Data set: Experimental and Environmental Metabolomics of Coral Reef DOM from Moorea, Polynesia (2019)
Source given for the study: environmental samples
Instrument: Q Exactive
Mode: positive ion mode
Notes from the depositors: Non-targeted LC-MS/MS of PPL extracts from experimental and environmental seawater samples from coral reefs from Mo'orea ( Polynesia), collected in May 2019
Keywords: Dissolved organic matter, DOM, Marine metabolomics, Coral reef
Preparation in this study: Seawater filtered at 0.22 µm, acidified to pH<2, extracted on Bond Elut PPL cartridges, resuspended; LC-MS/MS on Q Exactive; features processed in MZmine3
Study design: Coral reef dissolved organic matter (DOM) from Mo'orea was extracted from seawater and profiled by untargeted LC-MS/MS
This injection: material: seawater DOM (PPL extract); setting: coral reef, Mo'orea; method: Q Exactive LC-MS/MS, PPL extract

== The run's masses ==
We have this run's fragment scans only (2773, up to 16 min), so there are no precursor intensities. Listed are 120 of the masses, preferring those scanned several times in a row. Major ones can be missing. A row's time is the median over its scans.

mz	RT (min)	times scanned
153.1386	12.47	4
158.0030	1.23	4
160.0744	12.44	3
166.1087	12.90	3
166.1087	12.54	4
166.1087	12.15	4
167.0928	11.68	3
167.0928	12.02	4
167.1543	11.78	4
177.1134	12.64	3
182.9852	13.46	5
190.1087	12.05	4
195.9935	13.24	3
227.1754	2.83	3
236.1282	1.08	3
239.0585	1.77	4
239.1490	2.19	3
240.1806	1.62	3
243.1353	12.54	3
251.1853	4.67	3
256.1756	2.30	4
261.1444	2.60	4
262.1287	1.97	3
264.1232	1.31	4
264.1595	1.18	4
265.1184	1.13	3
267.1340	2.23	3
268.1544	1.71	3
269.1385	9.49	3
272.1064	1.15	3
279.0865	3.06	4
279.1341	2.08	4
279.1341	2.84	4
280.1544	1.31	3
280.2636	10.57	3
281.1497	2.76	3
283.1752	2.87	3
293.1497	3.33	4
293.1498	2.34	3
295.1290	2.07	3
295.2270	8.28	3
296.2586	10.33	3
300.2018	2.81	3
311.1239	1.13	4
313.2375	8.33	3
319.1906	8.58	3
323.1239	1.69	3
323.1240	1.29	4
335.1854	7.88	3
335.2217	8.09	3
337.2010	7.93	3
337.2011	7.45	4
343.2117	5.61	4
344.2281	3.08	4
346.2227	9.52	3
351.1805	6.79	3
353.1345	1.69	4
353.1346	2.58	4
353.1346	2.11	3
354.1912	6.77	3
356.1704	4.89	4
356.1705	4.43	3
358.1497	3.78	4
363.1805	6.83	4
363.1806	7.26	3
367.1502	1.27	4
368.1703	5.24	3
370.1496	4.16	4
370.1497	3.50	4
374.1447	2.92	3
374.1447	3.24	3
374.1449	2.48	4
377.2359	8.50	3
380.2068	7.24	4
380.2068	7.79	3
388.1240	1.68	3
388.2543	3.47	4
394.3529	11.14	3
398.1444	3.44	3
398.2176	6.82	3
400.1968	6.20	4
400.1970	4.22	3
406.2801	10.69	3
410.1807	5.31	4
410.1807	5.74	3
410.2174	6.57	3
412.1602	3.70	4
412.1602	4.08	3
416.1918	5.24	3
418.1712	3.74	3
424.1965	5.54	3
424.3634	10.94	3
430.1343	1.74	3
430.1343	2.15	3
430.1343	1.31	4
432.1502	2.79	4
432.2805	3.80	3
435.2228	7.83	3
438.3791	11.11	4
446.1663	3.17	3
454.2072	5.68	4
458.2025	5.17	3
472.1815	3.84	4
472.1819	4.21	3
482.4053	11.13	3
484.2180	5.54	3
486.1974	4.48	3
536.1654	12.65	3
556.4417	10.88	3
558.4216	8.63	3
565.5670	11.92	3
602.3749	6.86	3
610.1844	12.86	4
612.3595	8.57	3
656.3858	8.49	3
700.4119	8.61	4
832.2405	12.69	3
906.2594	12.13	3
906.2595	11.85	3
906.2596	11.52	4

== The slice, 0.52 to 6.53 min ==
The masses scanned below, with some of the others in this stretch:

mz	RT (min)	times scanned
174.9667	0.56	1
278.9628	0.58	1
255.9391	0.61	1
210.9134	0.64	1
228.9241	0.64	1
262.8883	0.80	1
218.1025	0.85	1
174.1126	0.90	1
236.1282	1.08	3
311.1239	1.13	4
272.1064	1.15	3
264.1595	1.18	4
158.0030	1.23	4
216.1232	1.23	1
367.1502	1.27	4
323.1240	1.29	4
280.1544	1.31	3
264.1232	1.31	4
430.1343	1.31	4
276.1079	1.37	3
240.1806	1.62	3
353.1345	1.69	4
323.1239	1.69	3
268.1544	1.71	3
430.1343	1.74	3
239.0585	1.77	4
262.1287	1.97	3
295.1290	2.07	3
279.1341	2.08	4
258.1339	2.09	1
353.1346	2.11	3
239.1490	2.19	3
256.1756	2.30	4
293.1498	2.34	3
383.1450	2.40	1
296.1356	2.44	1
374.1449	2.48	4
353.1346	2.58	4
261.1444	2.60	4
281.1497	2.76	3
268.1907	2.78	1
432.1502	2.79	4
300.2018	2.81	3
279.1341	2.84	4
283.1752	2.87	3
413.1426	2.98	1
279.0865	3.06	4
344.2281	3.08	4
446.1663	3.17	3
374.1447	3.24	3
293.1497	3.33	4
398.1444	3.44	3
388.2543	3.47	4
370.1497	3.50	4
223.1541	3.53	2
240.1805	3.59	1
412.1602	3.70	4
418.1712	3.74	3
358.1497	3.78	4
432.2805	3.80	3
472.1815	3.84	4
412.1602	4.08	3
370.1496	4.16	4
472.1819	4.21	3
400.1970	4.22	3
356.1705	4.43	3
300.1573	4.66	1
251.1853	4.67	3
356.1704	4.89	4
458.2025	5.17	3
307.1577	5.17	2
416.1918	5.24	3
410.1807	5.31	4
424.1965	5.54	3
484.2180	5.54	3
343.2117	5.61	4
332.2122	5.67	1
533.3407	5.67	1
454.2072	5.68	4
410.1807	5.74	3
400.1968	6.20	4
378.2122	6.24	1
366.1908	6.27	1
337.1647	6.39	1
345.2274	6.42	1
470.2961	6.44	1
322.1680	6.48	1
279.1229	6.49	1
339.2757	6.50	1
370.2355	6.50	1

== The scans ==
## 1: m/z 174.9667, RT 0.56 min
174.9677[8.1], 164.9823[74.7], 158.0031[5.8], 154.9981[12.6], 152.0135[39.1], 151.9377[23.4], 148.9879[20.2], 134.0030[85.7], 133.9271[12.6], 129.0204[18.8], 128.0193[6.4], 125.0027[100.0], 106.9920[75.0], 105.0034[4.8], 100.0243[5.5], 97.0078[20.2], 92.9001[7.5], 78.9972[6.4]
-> Likely calcium adduct ion: CaC3H2N3O2Na+. Confidence 0.51.

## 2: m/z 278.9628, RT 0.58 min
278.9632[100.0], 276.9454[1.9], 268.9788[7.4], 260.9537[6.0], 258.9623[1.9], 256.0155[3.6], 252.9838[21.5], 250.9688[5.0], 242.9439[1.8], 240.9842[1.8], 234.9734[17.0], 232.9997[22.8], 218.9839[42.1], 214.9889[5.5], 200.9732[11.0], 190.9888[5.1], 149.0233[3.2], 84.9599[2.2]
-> Reads as inorganic or metal-containing ion. Confidence 0.80.

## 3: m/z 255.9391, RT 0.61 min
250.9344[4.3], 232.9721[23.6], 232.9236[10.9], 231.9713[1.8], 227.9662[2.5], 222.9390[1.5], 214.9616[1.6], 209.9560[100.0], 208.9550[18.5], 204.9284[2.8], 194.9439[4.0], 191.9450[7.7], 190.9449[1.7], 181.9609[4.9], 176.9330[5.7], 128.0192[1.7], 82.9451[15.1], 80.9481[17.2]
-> Reads as inorganic or metal-containing ion. Confidence 0.80.

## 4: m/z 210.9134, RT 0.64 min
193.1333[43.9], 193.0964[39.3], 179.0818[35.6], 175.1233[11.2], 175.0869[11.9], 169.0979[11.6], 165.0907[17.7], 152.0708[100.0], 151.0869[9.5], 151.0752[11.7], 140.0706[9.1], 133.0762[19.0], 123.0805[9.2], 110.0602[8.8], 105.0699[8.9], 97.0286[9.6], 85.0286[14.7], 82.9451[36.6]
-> No confident formula. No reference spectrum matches.

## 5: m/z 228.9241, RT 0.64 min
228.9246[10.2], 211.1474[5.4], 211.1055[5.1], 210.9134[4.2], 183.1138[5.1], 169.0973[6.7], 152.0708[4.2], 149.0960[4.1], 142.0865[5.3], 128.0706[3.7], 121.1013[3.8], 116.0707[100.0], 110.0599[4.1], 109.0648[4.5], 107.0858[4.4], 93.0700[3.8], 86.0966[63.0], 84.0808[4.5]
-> Reads as inorganic or metal-containing ion. A better scan would help confirm this. Confidence 0.78.

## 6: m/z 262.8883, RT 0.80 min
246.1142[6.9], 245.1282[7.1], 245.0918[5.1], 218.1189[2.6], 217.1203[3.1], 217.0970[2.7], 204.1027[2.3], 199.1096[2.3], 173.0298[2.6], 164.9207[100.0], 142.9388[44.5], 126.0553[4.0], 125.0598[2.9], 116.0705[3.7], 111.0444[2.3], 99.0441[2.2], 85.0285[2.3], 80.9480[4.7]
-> Reads as inorganic or metal-containing ion. Confidence 0.80.

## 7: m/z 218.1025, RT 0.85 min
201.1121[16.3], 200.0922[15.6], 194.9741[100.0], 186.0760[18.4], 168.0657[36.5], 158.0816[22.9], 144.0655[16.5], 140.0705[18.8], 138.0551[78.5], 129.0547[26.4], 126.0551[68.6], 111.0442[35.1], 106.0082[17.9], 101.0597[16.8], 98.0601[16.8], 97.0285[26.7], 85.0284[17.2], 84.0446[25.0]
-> Composition C9H16NO5+; not identified further. Confidence 1.00.
Annotated peaks:
84.0446: C4H6NO+
85.0284: C4H5O2+
97.0285: C5H5O2+
98.0601: C5H8NO+
101.0597: C5H9O2+
111.0442: C6H7O2+
126.0551: C6H8NO2+ loss of C3H8O3
129.0547: C6H9O3+ loss of C3H7NO2
138.0551: C7H8NO2+
140.0705: C7H10NO2+ loss of C2H6O3
144.0655: C6H10NO3+ loss of C3H6O2
158.0816: C7H12NO3+ loss of C2H4O2
168.0657: C8H10NO3+
186.0760: C8H12NO4+ loss of CH4O
200.0922: C9H14NO4+ loss of H2O

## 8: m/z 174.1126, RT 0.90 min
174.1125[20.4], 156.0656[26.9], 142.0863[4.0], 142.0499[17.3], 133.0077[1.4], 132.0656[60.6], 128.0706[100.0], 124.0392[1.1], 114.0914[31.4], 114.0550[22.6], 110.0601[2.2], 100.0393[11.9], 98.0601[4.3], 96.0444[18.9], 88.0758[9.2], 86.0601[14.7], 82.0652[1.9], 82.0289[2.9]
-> Likely formula C8H15NO3 ([M+H]+, ion C8H16NO3+). Confidence 0.84.
Annotated peaks:
86.0601: C4H8NO+ loss of C4H8O2
88.0758: C4H10NO+ loss of C4H6O2
96.0444: C5H6NO+
98.0601: C5H8NO+ loss of C3H8O2
100.0393: C4H6NO2+ loss of C4H10O
114.0550: C5H8NO2+ loss of C3H8O
114.0914: C6H12NO+ loss of C2H4O2
128.0706: C6H10NO2+ loss of C2H6O
132.0656: C5H10NO3+ loss of C3H6
174.1125: precursor

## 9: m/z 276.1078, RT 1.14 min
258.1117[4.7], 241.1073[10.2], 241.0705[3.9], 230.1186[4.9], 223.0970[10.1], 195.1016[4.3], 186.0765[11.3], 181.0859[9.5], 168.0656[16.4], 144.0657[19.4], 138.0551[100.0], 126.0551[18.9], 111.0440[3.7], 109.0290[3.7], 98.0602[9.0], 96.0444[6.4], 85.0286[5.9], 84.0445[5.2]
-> [M+H-H2O]+ of C11H19NO8, probably N-Acetylmuramic Acid, CC(=O)NC1C(O)OC(CO)C(O)C1OC(C)C(=O)O. Confidence 0.74. Likely class: Organooxygen compounds.
Annotated peaks:
84.0445: C4H6NO+
85.0286: C4H5O2+
96.0444: C5H6NO+
98.0602: C5H8NO+
126.0551: C6H8NO2+
138.0551: C7H8NO2+
144.0657: C6H10NO3+
168.0656: C8H10NO3+
181.0859: C10H13O3+ loss of CH5NO4
186.0765: C8H12NO4+ loss of C3H6O3
Possible structures (probability):
0.74 N-Acetylmuramic Acid, CC(=O)NC1C(O)OC(CO)C(O)C1OC(C)C(=O)O as [M+H-H2O]+
0.13 CC(O)=NC1C2OCC(O2)C(O)C1OC(C)C(=O)O as [M+H]+
0.13 not listed

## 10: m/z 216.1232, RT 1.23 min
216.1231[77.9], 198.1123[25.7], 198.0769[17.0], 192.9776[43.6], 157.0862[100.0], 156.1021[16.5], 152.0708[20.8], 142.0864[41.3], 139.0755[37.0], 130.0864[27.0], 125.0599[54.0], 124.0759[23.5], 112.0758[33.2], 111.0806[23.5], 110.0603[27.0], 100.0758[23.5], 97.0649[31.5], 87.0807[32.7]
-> Likely formula C10H17NO4 ([M+H]+, ion C10H18NO4+). Confidence 0.87.
Annotated peaks:
87.0807: C5H11O+
97.0649: C6H9O+
100.0758: C5H10NO+
110.0603: C6H8NO+
111.0806: C7H11O+
112.0758: C6H10NO+
124.0759: C7H10NO+ loss of C3H8O3
125.0599: C7H9O2+ loss of C3H9NO2
130.0864: C6H12NO2+ loss of C4H6O2
139.0755: C8H11O2+ loss of C2H7NO2
142.0864: C7H12NO2+ loss of C3H6O2
152.0708: C8H10NO2+
156.1021: C8H14NO2+ loss of C2H4O2
157.0862: C8H13O3+ loss of C2H5NO
198.1123: C10H16NO3+ loss of H2O
216.1231: precursor

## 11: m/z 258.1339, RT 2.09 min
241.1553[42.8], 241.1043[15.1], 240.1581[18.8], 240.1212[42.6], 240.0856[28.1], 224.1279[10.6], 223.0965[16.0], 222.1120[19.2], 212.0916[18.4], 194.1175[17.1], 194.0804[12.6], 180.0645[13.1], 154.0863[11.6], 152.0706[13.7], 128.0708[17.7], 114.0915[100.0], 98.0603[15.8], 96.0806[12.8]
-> Ion formula probably C12H20NO5+. Confidence 0.84.
Annotated peaks:
96.0806: C6H10N+
98.0603: C5H8NO+
114.0915: C6H12NO+
128.0708: C6H10NO2+
152.0706: C8H10NO2+
154.0863: C8H12NO2+
194.0804: C10H12NO3+
194.1175: C11H16NO2+ loss of CH2O2 + H2O
212.0916: C10H14NO4+ loss of C2H6O
222.1120: C12H16NO3+ loss of 2 H2O
223.0965: C12H15O4+ loss of H2O + NH3

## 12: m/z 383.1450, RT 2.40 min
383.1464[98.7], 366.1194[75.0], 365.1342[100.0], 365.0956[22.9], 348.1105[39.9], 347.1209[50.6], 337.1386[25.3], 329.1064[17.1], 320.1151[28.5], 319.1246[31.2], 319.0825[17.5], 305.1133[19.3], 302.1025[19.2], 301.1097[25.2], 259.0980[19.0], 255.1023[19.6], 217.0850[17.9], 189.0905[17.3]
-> Ion formula probably C17H23N2O8+. Confidence 0.65.
Annotated peaks:
189.0905: C12H13O2+
255.1023: C16H15O3+
302.1025: C16H16NO5+
305.1133: C15H17N2O5+ loss of C2H6O3
319.0825: C16H15O7+
365.1342: C17H21N2O7+ loss of H2O
366.1194: C17H20NO8+ loss of NH3
383.1464: precursor

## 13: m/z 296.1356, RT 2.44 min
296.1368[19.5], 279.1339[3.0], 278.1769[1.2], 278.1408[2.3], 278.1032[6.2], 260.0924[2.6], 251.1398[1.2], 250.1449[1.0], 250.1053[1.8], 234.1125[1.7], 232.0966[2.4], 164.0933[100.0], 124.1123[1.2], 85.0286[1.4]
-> Likely formula C12H17N5O4 ([M+H]+, ion C12H18N5O4+). Confidence 0.99. Likely class: Purine nucleosides.
Annotated peaks:
164.0933: C7H10N5+
296.1368: precursor
Possible structures for C12H17N5O4 [M+H]+ (probability):
0.11 N6,N6-Dimethyladenosine, CN(C)c1ncnc2c1ncn2C1OC(CO)C(O)C1O
0.07 n6-ethyladenosine, CCNc1ncnc2c1ncn2C1OC(CO)C(O)C1O
0.82 not listed

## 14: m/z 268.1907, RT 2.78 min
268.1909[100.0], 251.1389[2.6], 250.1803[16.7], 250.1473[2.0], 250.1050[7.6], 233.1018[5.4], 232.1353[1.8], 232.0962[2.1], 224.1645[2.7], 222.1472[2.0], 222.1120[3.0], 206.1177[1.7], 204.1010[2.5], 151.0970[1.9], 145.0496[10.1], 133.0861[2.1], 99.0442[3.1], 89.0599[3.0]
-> Likely formula C15H25NO3 ([M+H]+, ion C15H26NO3+).

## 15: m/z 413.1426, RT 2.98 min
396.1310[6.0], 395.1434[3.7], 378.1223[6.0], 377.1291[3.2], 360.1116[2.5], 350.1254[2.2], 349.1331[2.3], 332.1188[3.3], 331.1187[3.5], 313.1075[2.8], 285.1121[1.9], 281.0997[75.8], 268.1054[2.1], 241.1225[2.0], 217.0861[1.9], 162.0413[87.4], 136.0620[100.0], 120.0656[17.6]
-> [M+H]+ of C15H20N6O8, probably N6-Threonylcarbamoyladenosine, CC(O)C(NC(=O)Nc1ncnc2c1ncn2C1OC(CO)C(O)C1O)C(=O)O. Confidence 0.74. Likely class: Purine nucleosides.
Annotated peaks:
120.0656: C4H10NO3+
136.0620: C5H6N5+ protonated adenine
162.0413: C6H4N5O+
281.0997: C10H13N6O4+
Possible structures for C15H20N6O8 [M+H]+ (probability):
0.74 N6-Threonylcarbamoyladenosine, CC(O)C(NC(=O)Nc1ncnc2c1ncn2C1OC(CO)C(O)C1O)C(=O)O
0.26 not listed

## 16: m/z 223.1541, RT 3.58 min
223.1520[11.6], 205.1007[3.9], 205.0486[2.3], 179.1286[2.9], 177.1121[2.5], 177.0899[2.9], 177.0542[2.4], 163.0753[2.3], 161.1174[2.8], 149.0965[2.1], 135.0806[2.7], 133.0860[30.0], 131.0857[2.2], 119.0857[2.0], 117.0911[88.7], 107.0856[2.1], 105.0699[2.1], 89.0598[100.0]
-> Tentatively 3,6,9,12-Tetraoxatetradecan-1-ol, CCOCCOCCOCCOCCO (C10H22O5, [M+H]+). Confidence 0.58. Likely class: Organooxygen compounds.
Annotated peaks:
89.0598: C4H9O2+
117.0911: C6H13O2+
133.0860: C6H13O3+ loss of C4H10O2
223.1520: precursor
Possible structures for C10H22O5 [M+H]+ (probability):
0.58 3,6,9,12-Tetraoxatetradecan-1-ol, CCOCCOCCOCCOCCO
0.42 not listed

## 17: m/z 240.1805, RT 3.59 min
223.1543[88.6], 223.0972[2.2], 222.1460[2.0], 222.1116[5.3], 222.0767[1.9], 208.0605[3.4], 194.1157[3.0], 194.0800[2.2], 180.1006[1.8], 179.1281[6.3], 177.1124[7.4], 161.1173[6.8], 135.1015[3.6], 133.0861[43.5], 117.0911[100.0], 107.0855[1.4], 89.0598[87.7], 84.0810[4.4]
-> Elutes with scan 16, and together they fit one molecule, C10H22O5, as [M+H]+ there and [M+NH4]+ here. Tentatively 3,6,9,12-Tetraoxatetradecan-1-ol, CCOCCOCCOCCOCCO (C10H22O5, [M+NH4]+). Confidence 0.69. Likely class: Organooxygen compounds.
Annotated peaks:
89.0598: C4H9O2+
117.0911: C6H13O2+
161.1173: C8H17O3+
177.1124: C8H17O4+
179.1281: C8H19O4+ loss of C2H7NO
223.1543: C10H23O5+ loss of NH3
Possible structures for C10H22O5 [M+NH4]+ (probability):
0.69 3,6,9,12-Tetraoxatetradecan-1-ol, CCOCCOCCOCCOCCO
0.31 not listed

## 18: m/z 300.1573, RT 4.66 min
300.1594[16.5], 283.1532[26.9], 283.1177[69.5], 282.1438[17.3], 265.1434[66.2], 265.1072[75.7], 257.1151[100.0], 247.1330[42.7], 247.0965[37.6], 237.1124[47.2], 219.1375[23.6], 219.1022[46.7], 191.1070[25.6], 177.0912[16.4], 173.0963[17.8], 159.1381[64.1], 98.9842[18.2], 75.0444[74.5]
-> Likely calcium adduct ion: CaC10H27N3O3Na+. Confidence 0.55.

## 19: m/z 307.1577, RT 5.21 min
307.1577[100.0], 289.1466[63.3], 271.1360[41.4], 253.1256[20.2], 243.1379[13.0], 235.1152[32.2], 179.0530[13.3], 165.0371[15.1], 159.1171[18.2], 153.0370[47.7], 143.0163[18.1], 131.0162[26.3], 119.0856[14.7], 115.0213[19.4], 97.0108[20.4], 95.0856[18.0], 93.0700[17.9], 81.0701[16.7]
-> Mass differences fit H2O to 289.1466, 2 H2O to 271.1360, 3 H2O to 253.1256. Candidate ion formulas, none certain: C14H27O5S+ 0.88. The first would be C14H26O5S as [M+H]+. Under C14H27O5S+: assigned product ions: 289.1466 C14H25O4S+, 271.1360 C14H23O3S+, 253.1256 C14H21O2S+, 235.1152 C14H19OS+, 165.0371 C9H9OS+, 159.1171 C12H15+, 153.0370 C8H9OS+, 143.0163 C6H7O2S+, 131.0162 C5H7O2S+, 119.0856 C9H11+, 115.0213 C5H7OS+, 97.0108 C5H5S+, 95.0856 C7H11+, 93.0700 C7H9+, 81.0701 C6H9+. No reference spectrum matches.

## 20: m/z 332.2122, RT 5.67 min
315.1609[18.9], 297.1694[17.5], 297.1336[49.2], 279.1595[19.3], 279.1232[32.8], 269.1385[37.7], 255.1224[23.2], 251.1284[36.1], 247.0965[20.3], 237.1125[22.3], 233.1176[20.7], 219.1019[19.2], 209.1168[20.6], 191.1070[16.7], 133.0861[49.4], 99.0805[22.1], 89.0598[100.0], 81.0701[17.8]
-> Fragments with one fitting formula: 99.0805 C6H11O+, 89.0598 C4H9O2+, 81.0701 C6H9+. Often a marker: 89.0598 (polyethylene glycol unit); isomers are possible. No confident formula. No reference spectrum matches.

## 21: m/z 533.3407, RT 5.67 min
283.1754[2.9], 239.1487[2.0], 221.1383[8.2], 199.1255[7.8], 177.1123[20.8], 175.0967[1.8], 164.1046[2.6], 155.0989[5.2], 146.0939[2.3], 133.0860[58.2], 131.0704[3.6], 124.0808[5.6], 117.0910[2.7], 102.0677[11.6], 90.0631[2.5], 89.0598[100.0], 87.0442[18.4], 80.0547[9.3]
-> Fragments with one fitting formula: 133.0860 C6H13O3+, 89.0598 C4H9O2+, 87.0442 C4H7O2+. Often a marker: 133.0860 (polyethylene glycol unit), 89.0598 (polyethylene glycol unit); isomers are possible. No confident formula. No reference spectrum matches.

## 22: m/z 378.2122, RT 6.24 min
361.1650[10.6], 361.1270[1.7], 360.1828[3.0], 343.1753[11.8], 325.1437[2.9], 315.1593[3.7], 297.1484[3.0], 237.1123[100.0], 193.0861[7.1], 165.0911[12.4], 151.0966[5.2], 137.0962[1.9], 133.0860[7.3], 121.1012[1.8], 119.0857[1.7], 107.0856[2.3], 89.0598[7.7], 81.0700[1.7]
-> Likely formula C17H28O8 ([M+NH4]+, ion C17H32NO8+). Some main peaks are unassigned, so the spectrum may be mixed.

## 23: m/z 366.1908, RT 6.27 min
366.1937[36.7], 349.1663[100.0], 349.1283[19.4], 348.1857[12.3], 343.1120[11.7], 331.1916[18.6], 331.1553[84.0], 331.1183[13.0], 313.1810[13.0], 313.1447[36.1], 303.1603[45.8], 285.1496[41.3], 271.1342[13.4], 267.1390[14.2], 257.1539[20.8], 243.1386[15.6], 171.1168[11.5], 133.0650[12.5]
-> Likely formula C19H24O6 ([M+NH4]+, ion C19H28NO6+). Confidence 0.97.
Annotated peaks:
133.0650: C9H9O+
171.1168: C13H15+
243.1386: C16H19O2+
257.1539: C17H21O2+
267.1390: C18H19O2+
285.1496: C18H21O3+
303.1603: C18H23O4+ loss of CH5NO2
331.1553: C19H23O5+ loss of H2O + NH3
366.1937: precursor

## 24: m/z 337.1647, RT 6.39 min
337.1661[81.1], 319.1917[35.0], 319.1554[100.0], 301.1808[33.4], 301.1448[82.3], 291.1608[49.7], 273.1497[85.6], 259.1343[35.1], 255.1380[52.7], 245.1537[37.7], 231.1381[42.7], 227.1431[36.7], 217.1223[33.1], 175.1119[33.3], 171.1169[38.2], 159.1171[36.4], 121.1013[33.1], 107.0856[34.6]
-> Likely formula C18H24O6 ([M+H]+, ion C18H25O6+). Confidence 0.96.
Annotated peaks:
107.0856: C8H11+
121.1013: C9H13+
159.1171: C12H15+
171.1169: C13H15+
175.1119: C12H15O+
217.1223: C14H17O2+
227.1431: C16H19O+
231.1381: C15H19O2+
245.1537: C16H21O2+ loss of C2H4O4
255.1380: C17H19O2+
273.1497: C17H21O3+ loss of CH2O2 + H2O
337.1661: precursor

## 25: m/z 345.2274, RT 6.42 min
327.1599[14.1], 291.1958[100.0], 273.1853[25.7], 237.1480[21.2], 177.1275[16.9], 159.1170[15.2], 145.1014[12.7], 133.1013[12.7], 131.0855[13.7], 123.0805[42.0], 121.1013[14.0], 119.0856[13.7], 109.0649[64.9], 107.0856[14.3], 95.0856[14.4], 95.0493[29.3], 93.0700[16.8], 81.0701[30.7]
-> Likely formula C18H32O6 ([M+H]+, ion C18H33O6+). Confidence 0.96.
Annotated peaks:
81.0701: C6H9+
93.0700: C7H9+
95.0493: C6H7O+
95.0856: C7H11+
107.0856: C8H11+
109.0649: C7H9O+
119.0856: C9H11+
121.1013: C9H13+
123.0805: C8H11O+
131.0855: C10H11+
133.1013: C10H13+
145.1014: C11H13+
159.1170: C12H15+
177.1275: C12H17O+
273.1853: C18H25O2+
291.1958: C18H27O3+ loss of 3 H2O
Possible structures for C18H32O6 [M+H]+ (probability):
0.08 delta14-9-PhytoF, CCC(O)C=CC(O)C1CC(O)C(CCCCCCCC(=O)O)O1
0.05 FA 18:2+4O, CCC(O)C1CC(O)C(C=CC(O)CCCCCCCC(=O)O)O1
0.04 delta14-10-PhytoF, CCC(O)C=CC1OC(C(O)CCCCCCCC(=O)O)CC1O
0.83 not listed

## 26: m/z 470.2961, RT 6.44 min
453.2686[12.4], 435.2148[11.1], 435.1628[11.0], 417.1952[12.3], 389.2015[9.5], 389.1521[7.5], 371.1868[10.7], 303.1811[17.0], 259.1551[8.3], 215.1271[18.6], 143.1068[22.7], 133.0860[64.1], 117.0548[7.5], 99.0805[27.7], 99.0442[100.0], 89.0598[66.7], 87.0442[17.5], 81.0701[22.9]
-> Likely formula C21H40O10 ([M+NH4]+, ion C21H44NO10+). Confidence 0.91.
Annotated peaks:
81.0701: C6H9+
87.0442: C4H7O2+
89.0598: C4H9O2+
99.0442: C5H7O2+
99.0805: C6H11O+
117.0548: C5H9O3+
133.0860: C6H13O3+
143.1068: C8H15O2+
215.1271: C11H19O4+
453.2686: C21H41O10+ loss of NH3

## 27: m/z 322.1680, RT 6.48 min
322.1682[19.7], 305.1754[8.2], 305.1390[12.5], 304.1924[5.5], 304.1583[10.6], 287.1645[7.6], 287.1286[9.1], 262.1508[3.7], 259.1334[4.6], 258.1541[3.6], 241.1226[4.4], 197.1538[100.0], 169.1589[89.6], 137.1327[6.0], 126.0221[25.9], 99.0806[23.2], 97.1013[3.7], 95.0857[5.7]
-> Likely formula C14H27NO5S ([M+H]+, ion C14H28NO5S+). Confidence 0.96. Likely class: Fatty Acyls.
Annotated peaks:
95.0857: C7H11+
99.0806: C6H11O+
126.0221: C2H8NO3S+
137.1327: C10H17+
169.1589: C11H21O+
197.1538: C12H21O2+
304.1583: C14H26NO4S+ loss of H2O
322.1682: precursor
Possible structures for C14H27NO5S [M+H]+ (probability):
0.06 CCCCCC(=O)CCCCCC(=O)NCCS(=O)(=O)O (in silico)
0.06 CCCCCCCC(=O)CCCC(=O)NCCS(=O)(=O)O (in silico)
0.04 CCCCCCCCC(=O)CCC(=O)NCCS(=O)(=O)O (in silico)
0.84 not listed

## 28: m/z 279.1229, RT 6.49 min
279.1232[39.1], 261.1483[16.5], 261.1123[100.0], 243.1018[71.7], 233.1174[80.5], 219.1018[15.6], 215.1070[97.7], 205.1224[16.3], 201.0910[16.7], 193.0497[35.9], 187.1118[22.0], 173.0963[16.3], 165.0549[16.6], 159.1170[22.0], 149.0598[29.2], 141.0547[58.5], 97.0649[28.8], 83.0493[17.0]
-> Composition C15H19O5+; not identified further. Confidence 1.00.
Annotated peaks:
83.0493: C5H7O+
97.0649: C6H9O+
141.0547: C7H9O3+
149.0598: C9H9O2+
159.1170: C12H15+
165.0549: C9H9O3+
173.0963: C12H13O+
187.1118: C13H15O+ loss of C2H4O4
193.0497: C10H9O4+ loss of C5H10O
201.0910: C13H13O2+ loss of C2H6O3
205.1224: C13H17O2+ loss of C2H2O3
215.1070: C14H15O2+ loss of CH2O2 + H2O
219.1018: C13H15O3+ loss of C2H4O2
233.1174: C14H17O3+ loss of CH2O2
243.1018: C15H15O3+ loss of 2 H2O
261.1123: C15H17O4+ loss of H2O
279.1232: precursor

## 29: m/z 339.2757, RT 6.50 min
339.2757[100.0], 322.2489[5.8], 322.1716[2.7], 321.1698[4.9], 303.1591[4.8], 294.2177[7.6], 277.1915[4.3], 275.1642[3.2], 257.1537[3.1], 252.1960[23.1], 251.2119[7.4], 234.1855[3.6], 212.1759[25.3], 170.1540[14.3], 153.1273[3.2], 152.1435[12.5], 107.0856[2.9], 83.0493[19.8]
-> Ion formula probably C18H35N4O2+. The call may need more than this one scan. Confidence 0.59.
Annotated peaks:
83.0493: C5H7O+
107.0856: C8H11+
152.1435: C10H18N+
153.1273: C10H17O+
170.1540: C10H20NO+
212.1759: C11H22N3O+
234.1855: C15H24NO+
251.2119: C15H27N2O+ loss of C3H8N2O
252.1960: C15H26NO2+ loss of C3H9N3
294.2177: C16H28N3O2+ loss of C2H7N
322.2489: C18H32N3O2+ loss of NH3
339.2757: precursor

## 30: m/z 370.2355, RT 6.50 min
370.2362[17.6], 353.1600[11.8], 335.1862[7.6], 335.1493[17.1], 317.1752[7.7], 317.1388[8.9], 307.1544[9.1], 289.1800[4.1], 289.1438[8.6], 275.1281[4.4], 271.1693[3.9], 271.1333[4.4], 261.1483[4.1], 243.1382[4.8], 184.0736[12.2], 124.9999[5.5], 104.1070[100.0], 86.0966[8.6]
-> A weak lead: LPC O-8:0, C16H36NO6P, [M+H]+. Confidence 0.58.
Annotated peaks:
86.0966: C5H12N+
104.1070: C5H14NO+
124.9999: C2H6O4P+
184.0736: C5H15NO4P+
370.2362: precursor

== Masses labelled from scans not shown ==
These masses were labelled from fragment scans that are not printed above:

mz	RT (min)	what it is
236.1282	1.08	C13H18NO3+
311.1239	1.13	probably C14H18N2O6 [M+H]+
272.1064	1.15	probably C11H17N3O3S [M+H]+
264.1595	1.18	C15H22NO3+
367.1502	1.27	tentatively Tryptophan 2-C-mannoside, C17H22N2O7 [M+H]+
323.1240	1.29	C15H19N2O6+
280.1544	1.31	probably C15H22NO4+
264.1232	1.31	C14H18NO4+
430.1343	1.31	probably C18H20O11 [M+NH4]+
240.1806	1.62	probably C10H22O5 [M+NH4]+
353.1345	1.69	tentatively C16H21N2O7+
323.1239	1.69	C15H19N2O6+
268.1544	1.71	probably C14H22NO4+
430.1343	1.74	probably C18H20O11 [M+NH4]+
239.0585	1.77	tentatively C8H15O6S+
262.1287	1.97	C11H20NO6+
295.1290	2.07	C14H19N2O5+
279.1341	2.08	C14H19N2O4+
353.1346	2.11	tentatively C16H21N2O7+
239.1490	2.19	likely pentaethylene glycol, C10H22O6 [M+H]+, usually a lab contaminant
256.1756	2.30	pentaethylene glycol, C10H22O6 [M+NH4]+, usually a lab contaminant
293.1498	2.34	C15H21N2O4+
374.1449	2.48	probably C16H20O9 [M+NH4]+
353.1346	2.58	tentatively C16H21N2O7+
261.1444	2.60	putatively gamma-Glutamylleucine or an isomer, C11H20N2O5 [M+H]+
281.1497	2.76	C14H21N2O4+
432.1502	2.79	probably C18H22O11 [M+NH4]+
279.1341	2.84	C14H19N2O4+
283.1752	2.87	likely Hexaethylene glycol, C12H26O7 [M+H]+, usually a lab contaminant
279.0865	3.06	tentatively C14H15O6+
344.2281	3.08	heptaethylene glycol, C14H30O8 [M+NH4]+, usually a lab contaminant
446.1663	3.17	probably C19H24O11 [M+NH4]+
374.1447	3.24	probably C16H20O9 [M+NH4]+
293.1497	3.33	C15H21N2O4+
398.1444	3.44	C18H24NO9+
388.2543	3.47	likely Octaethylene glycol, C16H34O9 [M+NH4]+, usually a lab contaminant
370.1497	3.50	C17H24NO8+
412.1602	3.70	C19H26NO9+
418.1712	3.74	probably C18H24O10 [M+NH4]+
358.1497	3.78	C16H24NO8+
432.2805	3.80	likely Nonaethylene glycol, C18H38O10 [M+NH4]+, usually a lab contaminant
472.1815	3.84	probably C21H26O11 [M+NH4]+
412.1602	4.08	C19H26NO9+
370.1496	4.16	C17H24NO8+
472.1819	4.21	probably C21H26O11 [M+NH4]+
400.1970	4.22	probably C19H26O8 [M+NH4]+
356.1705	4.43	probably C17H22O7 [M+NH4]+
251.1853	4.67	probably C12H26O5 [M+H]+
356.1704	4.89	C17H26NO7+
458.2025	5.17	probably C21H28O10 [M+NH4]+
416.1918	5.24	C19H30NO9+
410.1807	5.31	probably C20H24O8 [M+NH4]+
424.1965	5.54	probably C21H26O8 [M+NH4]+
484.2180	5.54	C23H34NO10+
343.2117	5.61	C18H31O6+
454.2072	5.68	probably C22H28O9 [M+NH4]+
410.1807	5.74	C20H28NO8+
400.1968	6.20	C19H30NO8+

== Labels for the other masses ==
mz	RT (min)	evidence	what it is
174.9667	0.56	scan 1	probably a calcium adduct ion
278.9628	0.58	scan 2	probably an inorganic or metal-containing ion
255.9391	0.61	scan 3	probably an inorganic or metal-containing ion
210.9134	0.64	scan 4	unknown
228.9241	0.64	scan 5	probably an inorganic or metal-containing ion
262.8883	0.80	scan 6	probably an inorganic or metal-containing ion
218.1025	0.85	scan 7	C9H16NO5+
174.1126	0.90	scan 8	probably C8H15NO3 [M+H]+
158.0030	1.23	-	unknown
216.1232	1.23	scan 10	probably C10H17NO4 [M+H]+
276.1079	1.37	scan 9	likely N-Acetylmuramic Acid, C11H19NO8 [M+H-H2O]+
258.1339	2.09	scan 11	tentatively C12H20NO5+
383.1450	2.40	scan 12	tentatively C17H23N2O8+
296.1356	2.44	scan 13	probably C12H17N5O4 [M+H]+
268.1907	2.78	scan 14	probably C15H25NO3 [M+H]+
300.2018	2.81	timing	probably [M+NH4]+ of the molecule that gives 283.1752 (likely Hexaethylene glycol), usually a lab contaminant
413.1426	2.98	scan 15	likely N6-Threonylcarbamoyladenosine, C15H20N6O8 [M+H]+
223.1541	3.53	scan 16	tentatively 3,6,9,12-Tetraoxatetradecan-1-ol, C10H22O5 [M+H]+, usually a lab contaminant
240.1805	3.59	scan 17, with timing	probably [M+NH4]+ of the molecule that gives 223.1541 (tentatively 3,6,9,12-Tetraoxatetradecan-1-ol), usually a lab contaminant
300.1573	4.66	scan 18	probably a calcium adduct ion
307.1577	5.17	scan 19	unknown
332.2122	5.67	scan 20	unknown
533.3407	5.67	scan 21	unknown
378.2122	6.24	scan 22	probably C17H28O8 [M+NH4]+ (the spectrum may be mixed)
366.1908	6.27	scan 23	probably C19H24O6 [M+NH4]+
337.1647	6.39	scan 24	probably C18H24O6 [M+H]+
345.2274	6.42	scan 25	probably C18H32O6 [M+H]+
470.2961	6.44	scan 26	probably C21H40O10 [M+NH4]+, in a PEG-type series, so probably a contaminant
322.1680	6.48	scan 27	probably C14H27NO5S [M+H]+
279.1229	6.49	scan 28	C15H19O5+
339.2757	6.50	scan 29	tentatively C18H35N4O2+
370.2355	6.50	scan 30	tentatively LPC O-8:0, C16H36NO6P [M+H]+

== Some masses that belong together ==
- At 2.87 min, 2 masses probably come from one molecule, likely Hexaethylene glycol (C12H26O7), usually a lab contaminant: 283.1752 [M+H]+ and 300.2018 [M+NH4]+.
- At 3.53 min, 2 masses probably come from one molecule, tentatively 3,6,9,12-Tetraoxatetradecan-1-ol (C10H22O5), usually a lab contaminant: 223.1541 [M+H]+ and 240.1805 [M+NH4]+.